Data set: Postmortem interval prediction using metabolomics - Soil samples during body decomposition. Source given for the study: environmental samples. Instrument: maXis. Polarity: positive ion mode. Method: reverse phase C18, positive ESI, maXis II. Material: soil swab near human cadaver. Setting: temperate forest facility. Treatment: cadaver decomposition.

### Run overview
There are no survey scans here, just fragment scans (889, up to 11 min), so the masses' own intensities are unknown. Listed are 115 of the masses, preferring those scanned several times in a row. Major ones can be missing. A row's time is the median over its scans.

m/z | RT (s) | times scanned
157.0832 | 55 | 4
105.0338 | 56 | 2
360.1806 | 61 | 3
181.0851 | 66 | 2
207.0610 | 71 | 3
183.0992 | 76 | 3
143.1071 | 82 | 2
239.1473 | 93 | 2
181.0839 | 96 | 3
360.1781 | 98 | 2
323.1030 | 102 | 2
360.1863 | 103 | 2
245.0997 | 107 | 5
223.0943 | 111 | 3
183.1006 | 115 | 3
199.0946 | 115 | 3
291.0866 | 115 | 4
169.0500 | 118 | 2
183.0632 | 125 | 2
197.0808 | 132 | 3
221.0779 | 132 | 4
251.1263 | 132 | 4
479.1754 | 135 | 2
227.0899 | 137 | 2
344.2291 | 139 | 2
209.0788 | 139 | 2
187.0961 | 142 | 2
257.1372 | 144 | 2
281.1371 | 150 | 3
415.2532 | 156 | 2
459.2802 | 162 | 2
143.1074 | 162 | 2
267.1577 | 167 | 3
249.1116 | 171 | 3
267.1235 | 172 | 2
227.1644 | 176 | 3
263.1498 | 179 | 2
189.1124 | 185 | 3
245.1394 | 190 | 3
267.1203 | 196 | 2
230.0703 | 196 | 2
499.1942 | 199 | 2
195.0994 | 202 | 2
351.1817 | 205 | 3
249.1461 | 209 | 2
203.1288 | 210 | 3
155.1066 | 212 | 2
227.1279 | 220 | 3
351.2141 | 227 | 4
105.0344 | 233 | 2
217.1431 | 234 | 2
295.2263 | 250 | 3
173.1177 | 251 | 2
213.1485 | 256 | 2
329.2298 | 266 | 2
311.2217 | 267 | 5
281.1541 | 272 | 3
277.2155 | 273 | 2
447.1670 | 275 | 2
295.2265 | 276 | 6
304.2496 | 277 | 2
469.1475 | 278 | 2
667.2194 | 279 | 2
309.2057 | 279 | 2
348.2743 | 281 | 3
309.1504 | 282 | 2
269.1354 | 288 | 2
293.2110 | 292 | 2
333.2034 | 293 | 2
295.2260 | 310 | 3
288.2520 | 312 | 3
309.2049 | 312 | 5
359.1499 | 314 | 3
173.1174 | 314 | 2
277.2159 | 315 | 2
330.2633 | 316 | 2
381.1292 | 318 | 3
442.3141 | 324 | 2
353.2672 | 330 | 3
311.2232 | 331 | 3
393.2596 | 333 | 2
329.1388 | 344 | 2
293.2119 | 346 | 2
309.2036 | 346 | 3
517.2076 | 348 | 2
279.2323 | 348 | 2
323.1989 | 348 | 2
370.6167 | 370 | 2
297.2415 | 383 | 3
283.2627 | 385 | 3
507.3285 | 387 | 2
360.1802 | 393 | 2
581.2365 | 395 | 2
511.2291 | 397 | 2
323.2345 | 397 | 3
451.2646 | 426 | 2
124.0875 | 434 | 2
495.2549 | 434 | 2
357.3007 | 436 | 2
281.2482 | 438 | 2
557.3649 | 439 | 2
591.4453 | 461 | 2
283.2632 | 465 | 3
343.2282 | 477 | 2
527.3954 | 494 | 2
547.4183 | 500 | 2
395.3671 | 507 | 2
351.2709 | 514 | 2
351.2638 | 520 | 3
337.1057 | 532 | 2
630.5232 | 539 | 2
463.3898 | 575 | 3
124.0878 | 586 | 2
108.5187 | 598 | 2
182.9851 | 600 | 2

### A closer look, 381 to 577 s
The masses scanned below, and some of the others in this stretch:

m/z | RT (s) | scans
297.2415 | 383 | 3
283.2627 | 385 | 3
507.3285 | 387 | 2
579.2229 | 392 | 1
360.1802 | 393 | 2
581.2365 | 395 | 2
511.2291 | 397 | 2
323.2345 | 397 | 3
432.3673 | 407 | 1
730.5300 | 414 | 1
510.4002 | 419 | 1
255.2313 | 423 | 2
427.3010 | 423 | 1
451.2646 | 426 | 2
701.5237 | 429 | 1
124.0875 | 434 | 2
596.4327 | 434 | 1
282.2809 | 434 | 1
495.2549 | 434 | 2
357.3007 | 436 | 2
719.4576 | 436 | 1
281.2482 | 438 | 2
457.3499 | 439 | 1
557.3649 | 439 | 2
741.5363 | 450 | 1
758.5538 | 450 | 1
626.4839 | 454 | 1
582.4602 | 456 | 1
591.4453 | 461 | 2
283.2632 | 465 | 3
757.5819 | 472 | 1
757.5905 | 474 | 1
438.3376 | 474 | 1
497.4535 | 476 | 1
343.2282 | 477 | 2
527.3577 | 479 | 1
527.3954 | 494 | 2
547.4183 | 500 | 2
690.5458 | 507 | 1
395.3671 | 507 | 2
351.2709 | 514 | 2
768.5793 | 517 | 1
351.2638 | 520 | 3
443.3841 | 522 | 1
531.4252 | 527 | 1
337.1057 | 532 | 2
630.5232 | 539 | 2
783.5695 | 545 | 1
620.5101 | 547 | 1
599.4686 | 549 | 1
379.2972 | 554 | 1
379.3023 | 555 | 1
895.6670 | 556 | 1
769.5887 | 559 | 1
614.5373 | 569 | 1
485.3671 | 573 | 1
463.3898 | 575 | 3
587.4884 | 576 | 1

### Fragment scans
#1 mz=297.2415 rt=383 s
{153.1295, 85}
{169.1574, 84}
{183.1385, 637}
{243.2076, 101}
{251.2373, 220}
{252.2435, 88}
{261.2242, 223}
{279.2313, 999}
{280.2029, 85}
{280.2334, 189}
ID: C18H33O3+; most likely C18H32O3 as [M+H]+. No structure assigned.
Peak assignments:
- m/z 279.2313 C18H31O2+ loss of H2O
- m/z 261.2242 C18H29O+ loss of 2 H2O
- m/z 251.2373 C17H31O+ loss of CH2O2
- m/z 183.1385 C11H19O2+ loss of C7H14O
- m/z 169.1574 C11H21O+ loss of C7H12O2

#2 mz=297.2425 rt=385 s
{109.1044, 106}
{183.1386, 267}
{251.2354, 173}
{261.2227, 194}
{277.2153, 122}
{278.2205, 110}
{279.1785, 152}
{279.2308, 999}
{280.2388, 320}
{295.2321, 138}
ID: Ion formula C18H33O3+; adduct and structure open.
Peak assignments:
- m/z 279.2308 C18H31O2+ loss of H2O
- m/z 261.2227 C18H29O+ loss of 2 H2O
- m/z 251.2354 C17H31O+ loss of CH2O2
- m/z 183.1386 C11H19O2+ loss of C7H14O

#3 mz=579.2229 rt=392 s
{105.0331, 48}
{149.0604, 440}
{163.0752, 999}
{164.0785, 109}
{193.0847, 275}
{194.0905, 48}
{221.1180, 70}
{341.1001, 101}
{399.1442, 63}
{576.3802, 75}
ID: C32H35O10+; most likely C32H34O10 as [M+H]+. No structure assigned. Class: Benzene and substituted derivatives.
Peak assignments:
- m/z 399.1442 C22H23O7+ loss of C10H12O3
- m/z 341.1001 C19H17O6+
- m/z 221.1180 C13H17O3+
- m/z 193.0847 C11H13O3+
- m/z 163.0752 C10H11O2+
- m/z 149.0604 C9H9O2+
- m/z 105.0331 C7H5O+

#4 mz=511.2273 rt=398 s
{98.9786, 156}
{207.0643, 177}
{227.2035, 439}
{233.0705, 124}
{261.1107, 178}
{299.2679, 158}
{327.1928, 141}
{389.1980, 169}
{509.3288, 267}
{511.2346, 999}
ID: Formula: undetermined. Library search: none.

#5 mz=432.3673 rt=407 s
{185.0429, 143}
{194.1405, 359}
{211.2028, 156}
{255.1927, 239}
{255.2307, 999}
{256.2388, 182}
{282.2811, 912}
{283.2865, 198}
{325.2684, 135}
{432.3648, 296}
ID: Tentative formulas, best first: C24H50NO5+, score 0.60. If right, neutral C24H46O5, [M+NH4]+. Under C24H50NO5+: assigned ions: 282.2811 C18H36NO+, 255.2307 C16H31O2+, 194.1405 C8H20NO4+. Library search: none.

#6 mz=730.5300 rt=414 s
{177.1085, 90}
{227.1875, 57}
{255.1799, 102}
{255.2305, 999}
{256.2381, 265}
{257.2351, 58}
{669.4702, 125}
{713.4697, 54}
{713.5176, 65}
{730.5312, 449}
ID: Ion formula probably C36H76NO13+. Another ion of the same compound would help confirm this.
Peak assignments:
- m/z 730.5312 C36H76NO13+ (precursor)
- m/z 669.4702 C34H69O12+ loss of C2H7NO
- m/z 255.2305 C16H31O2+

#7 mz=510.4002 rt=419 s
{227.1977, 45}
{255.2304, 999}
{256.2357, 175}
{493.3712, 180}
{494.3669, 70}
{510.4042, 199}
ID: Tentatively CCCCCCCCCCCCCC(=O)OCCOCCOCCOCCOCCOCCO or a related isomer (C26H52O8, [M+NH4]+). Class: Fatty Acyls.
Peak assignments:
- m/z 510.4042 C26H56NO8+ (precursor)
- m/z 494.3669 C25H52NO8+ loss of CH4
- m/z 493.3712 C26H53O8+ loss of NH3
- m/z 255.2304 C16H31O2+

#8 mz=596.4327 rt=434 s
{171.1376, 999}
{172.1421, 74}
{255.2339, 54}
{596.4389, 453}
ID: C30H62NO10+; most likely C30H58O10 as [M+NH4]+. No structure assigned.
Structure candidates for C30H58O10 [M+NH4]+, most likely first:
- 52% CCCCCCCC(=O)OCCOCCOCCOCCOCCOCCOCCOC(=O)CCCCCCC
- 22% CCCCCCCCCC(=O)OCCOCCOCCOCCOCCOCCOCCOC(=O)CCCCC
- 4% CCCCCCCC(=O)OCCOCCOCCOCCOCCOCCOCCOC(=O)C(CC)CCCC
- 22% none of these
Peak assignments:
- m/z 596.4389 C30H62NO10+ (precursor)
- m/z 255.2339 C16H31O2+
- m/z 171.1376 C10H19O2+

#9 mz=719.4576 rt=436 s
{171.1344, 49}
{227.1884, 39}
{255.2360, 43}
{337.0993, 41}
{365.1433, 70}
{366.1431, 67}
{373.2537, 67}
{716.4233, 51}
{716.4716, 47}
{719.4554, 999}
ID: Ion C43H56FN8O+; neutral C43H55FN8O, RDBE 20; structure open.
Peak assignments:
- m/z 719.4554 C43H56FN8O+ (precursor)
- m/z 227.1884 C11H23N4O+
- m/z 171.1344 C6H15N6+

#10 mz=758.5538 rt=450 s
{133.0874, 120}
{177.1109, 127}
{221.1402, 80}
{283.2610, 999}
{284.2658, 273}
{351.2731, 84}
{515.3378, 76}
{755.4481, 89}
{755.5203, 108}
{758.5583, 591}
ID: C38H80NO13+; most likely C38H76O13 as [M+NH4]+. No structure assigned. This scan alone may not settle the call.
Structure candidates for C38H76O13 [M+NH4]+, most likely first:
- 50% CCCCCCCCCCCCCCCC(=O)OCCOCCOCCOCCOCCOCCOCCOCCOCCOCCOCCO
- 50% none of these
Peak assignments:
- m/z 758.5583 C38H80NO13+ (precursor)
- m/z 515.3378 C24H51O11+
- m/z 351.2731 C18H39O6+
- m/z 283.2610 C18H35O2+
- m/z 221.1402 C10H21O5+
- m/z 177.1109 C8H17O4+
- m/z 133.0874 C6H13O3+

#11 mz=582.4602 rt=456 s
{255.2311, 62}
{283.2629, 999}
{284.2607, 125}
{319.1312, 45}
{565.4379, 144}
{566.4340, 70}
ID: [M+NH4]+ of C30H60O9; probably CCCCCCCCCCCCCCCC(=O)OCCOCCOCCOCCOCCOCCOCCO or a near isomer. Class: Fatty Acyls.
Peak assignments:
- m/z 284.2607 C17H34NO2+
- m/z 283.2629 C18H35O2+
- m/z 255.2311 C16H31O2+

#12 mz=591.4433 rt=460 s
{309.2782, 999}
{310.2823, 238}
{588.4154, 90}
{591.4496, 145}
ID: C32H63O9+; most likely C32H62O9 as [M+H]+. No structure assigned. Class: Fatty Acyls.
Structure candidates for C32H62O9 [M+H]+, most likely first:
- 18% CCCCCCCCC=CCCCCCCCC(=O)OCCOCCOCCOCCOCCOCCOCCO (in silico)
- 82% none of these
Peak assignments:
- m/z 591.4496 C32H63O9+ (precursor)
- m/z 309.2782 C20H37O2+

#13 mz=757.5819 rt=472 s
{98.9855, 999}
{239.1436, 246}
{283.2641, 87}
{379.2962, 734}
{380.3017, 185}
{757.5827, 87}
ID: Ion formula C40H87O8P2+; adduct and structure open. Class: Organic phosphoric acids and derivatives.
Peak assignments:
- m/z 757.5827 C40H87O8P2+ (precursor)
- m/z 283.2641 C18H35O2+
- m/z 239.1436 C17H19O+
- m/z 98.9855 H4O4P+

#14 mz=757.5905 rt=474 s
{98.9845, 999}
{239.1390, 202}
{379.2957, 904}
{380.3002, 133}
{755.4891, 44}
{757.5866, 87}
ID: Ion formula C40H87O8P2+; adduct and structure open. Class: Organic phosphoric acids and derivatives.
Peak assignments:
- m/z 757.5866 C40H87O8P2+ (precursor)
- m/z 239.1390 C10H24O4P+
- m/z 98.9845 H4O4P+

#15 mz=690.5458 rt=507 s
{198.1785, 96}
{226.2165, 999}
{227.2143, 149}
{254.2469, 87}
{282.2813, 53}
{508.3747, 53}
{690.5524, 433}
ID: A weak lead: HexCer 32:0;O3, C38H75NO9, [M+H]+.
Peak assignments:
- m/z 690.5524 C38H76NO9+ (precursor)
- m/z 282.2813 C18H36NO+
- m/z 254.2469 C16H32NO+
- m/z 226.2165 C14H28NO+

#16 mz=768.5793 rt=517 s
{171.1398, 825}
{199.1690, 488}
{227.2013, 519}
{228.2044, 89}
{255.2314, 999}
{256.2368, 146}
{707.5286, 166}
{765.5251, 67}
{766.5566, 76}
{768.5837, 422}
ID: C40H82NO12+; most likely C40H78O12 as [M+NH4]+. No structure assigned.
Structure candidates for C40H78O12 [M+NH4]+, most likely first:
- 22% CCCCCCCCCCCCCC(=O)OCCOCCOCCOCCOCCOCCOCCOCCOCCOC(=O)CCCCCCC (in silico)
- 78% none of these
Peak assignments:
- m/z 768.5837 C40H82NO12+ (precursor)
- m/z 707.5286 C38H75O11+ loss of C2H7NO
- m/z 255.2314 C16H31O2+
- m/z 227.2013 C14H27O2+
- m/z 199.1690 C12H23O2+
- m/z 171.1398 C10H19O2+

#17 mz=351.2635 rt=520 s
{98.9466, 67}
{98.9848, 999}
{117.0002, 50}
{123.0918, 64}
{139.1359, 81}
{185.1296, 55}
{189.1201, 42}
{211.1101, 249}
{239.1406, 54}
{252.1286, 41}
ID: C18H40O4P+; most likely C18H39O4P as [M+H]+. No structure assigned. Class: Organic phosphoric acids and derivatives.
Peak assignments:
- m/z 239.1406 C10H24O4P+ loss of C8H16
- m/z 211.1101 C8H20O4P+ loss of C10H20
- m/z 98.9848 H4O4P+

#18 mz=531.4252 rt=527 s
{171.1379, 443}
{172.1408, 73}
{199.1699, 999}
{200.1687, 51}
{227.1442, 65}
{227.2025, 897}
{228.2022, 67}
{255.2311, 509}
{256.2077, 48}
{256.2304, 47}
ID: Ion formula probably C30H59O7+.
Structure candidates for C30H58O7 [M+H]+, most likely first:
- 48% CCCCCCCCCCCC(=O)OCCOCCOCCOCCOC(=O)CCCCCCCCC
- 52% none of these
Peak assignments:
- m/z 255.2311 C16H31O2+
- m/z 227.2025 C14H27O2+
- m/z 227.1442 C16H19O+
- m/z 199.1699 C12H23O2+
- m/z 171.1379 C10H19O2+

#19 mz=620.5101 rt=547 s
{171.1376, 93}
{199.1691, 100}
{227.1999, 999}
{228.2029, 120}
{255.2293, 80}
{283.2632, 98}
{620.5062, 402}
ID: Tentatively CCCCCCCCCCCC(=O)OCCOCCOCCOCCOCCOC(=O)CCCCCCCCCCC or a related isomer (C34H66O8, [M+NH4]+). Class: Fatty Acyls.
Peak assignments:
- m/z 620.5062 C34H70NO8+ (precursor)
- m/z 283.2632 C18H35O2+
- m/z 255.2293 C16H31O2+
- m/z 227.1999 C14H27O2+
- m/z 199.1691 C12H23O2+
- m/z 171.1376 C10H19O2+

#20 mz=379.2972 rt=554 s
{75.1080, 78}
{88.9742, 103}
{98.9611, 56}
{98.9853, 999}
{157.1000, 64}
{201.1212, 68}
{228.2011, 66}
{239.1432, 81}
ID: Tentative formulas, best first: C20H44O4P+, score 0.56. If right, neutral C20H43O4P, [M+H]+. Under C20H44O4P+: peaks explained: 239.1432 C10H24O4P+, 98.9853 H4O4P+. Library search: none.

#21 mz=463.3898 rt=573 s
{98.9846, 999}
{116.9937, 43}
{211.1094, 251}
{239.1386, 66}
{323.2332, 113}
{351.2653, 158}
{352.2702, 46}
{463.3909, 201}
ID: C26H56O4P+; most likely C26H55O4P as [M+H]+. No structure assigned. Class: Organic phosphoric acids and derivatives.
Structure candidates for C26H55O4P [M+H]+, most likely first:
- 46% decyl dioctyl phosphate, CCCCCCCCCCOP(=O)(OCCCCCCCC)OCCCCCCCC
- 8% decyl bis(6-methylheptyl) phosphate, CCCCCCCCCCOP(=O)(OCCCCCC(C)C)OCCCCCC(C)C
- 3% bis(2-ethylhexyl) 8-methylnonyl phosphate, CCCCC(CC)COP(=O)(OCCCCCCCC(C)C)OCC(CC)CCCC
- 3% CCCCCCCCCCOP(=O)(OCC(CC)CCCC)OCC(CC)CCCC (in silico)
- 40% none of these
Peak assignments:
- m/z 463.3909 C26H56O4P+ (precursor)
- m/z 351.2653 C18H40O4P+ loss of C8H16
- m/z 323.2332 C16H36O4P+ loss of C10H20
- m/z 239.1386 C10H24O4P+
- m/z 98.9846 H4O4P+

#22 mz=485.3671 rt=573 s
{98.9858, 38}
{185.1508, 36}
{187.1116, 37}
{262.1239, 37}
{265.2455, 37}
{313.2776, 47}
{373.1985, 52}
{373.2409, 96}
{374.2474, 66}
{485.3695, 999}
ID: Ion formula C26H55NaO4P+; adduct and structure open. Another ion of the same compound would help confirm this.

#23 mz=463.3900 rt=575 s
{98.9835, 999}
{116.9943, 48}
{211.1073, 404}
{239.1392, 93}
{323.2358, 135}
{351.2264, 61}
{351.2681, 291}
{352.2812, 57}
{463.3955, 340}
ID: C26H56O4P+; most likely C26H55O4P as [M+H]+. No structure assigned. Class: Organic phosphoric acids and derivatives.
Structure candidates for C26H55O4P [M+H]+, most likely first:
- 46% decyl dioctyl phosphate, CCCCCCCCCCOP(=O)(OCCCCCCCC)OCCCCCCCC
- 8% decyl bis(6-methylheptyl) phosphate, CCCCCCCCCCOP(=O)(OCCCCCC(C)C)OCCCCCC(C)C
- 3% bis(2-ethylhexyl) 8-methylnonyl phosphate, CCCCC(CC)COP(=O)(OCCCCCCCC(C)C)OCC(CC)CCCC
- 3% CCCCCCCCCCOP(=O)(OCC(CC)CCCC)OCC(CC)CCCC (in silico)
- 40% none of these
Peak assignments:
- m/z 463.3955 C26H56O4P+ (precursor)
- m/z 351.2681 C18H40O4P+ loss of C8H16
- m/z 323.2358 C16H36O4P+ loss of C10H20
- m/z 239.1392 C10H24O4P+
- m/z 211.1073 C8H20O4P+
- m/z 98.9835 H4O4P+

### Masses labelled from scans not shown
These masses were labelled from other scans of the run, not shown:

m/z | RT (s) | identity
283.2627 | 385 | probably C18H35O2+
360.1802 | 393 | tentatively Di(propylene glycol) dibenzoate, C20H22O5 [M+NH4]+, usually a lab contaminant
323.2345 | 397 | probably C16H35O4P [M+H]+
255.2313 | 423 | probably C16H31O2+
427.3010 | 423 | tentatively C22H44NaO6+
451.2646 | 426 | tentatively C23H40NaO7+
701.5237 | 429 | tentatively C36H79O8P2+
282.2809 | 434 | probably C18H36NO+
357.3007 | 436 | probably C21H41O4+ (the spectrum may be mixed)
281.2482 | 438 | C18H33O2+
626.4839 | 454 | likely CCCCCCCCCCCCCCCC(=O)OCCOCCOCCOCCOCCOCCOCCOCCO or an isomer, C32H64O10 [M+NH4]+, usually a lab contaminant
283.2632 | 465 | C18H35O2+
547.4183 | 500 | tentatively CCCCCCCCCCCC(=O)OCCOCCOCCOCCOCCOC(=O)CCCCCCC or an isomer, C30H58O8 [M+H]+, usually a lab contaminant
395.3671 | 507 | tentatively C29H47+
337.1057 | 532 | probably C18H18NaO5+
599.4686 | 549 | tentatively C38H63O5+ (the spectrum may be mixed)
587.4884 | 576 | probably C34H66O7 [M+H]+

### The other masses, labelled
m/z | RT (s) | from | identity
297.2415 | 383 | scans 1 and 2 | probably C18H32O3 [M+H]+
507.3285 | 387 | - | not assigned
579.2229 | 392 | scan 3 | probably C32H34O10 [M+H]+
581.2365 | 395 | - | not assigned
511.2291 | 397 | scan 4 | not assigned
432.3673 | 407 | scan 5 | not assigned
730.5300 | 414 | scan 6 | tentatively C36H76NO13+
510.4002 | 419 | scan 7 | tentatively CCCCCCCCCCCCCC(=O)OCCOCCOCCOCCOCCOCCO or an isomer, C26H52O8 [M+NH4]+, usually a lab contaminant
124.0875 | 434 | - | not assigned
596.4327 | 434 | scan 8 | probably C30H58O10 [M+NH4]+
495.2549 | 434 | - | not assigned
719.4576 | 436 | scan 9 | C43H56FN8O+
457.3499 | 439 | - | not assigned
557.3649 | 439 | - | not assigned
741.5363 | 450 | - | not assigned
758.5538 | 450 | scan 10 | probably C38H76O13 [M+NH4]+
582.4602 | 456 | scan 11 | likely CCCCCCCCCCCCCCCC(=O)OCCOCCOCCOCCOCCOCCOCCO or an isomer, C30H60O9 [M+NH4]+, usually a lab contaminant
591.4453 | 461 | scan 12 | probably C32H62O9 [M+H]+
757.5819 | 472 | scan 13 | C40H87O8P2+
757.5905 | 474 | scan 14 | C40H87O8P2+
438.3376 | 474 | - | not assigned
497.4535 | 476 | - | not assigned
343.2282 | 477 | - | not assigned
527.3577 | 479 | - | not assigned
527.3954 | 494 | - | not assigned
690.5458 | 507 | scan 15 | tentatively HexCer 32:0;O3, C38H75NO9 [M+H]+
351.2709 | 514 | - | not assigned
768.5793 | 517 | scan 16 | probably C40H78O12 [M+NH4]+
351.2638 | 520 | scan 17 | probably C18H39O4P [M+H]+
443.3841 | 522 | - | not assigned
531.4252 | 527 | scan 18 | tentatively C30H59O7+
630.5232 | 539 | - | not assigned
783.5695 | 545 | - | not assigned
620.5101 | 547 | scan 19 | tentatively CCCCCCCCCCCC(=O)OCCOCCOCCOCCOCCOC(=O)CCCCCCCCCCC or an isomer, C34H66O8 [M+NH4]+, usually a lab contaminant
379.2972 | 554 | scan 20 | not assigned
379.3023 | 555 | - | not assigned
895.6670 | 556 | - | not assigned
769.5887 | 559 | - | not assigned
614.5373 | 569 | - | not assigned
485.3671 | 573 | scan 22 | probably C26H55NaO4P+
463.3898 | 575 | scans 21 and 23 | probably C26H55O4P [M+H]+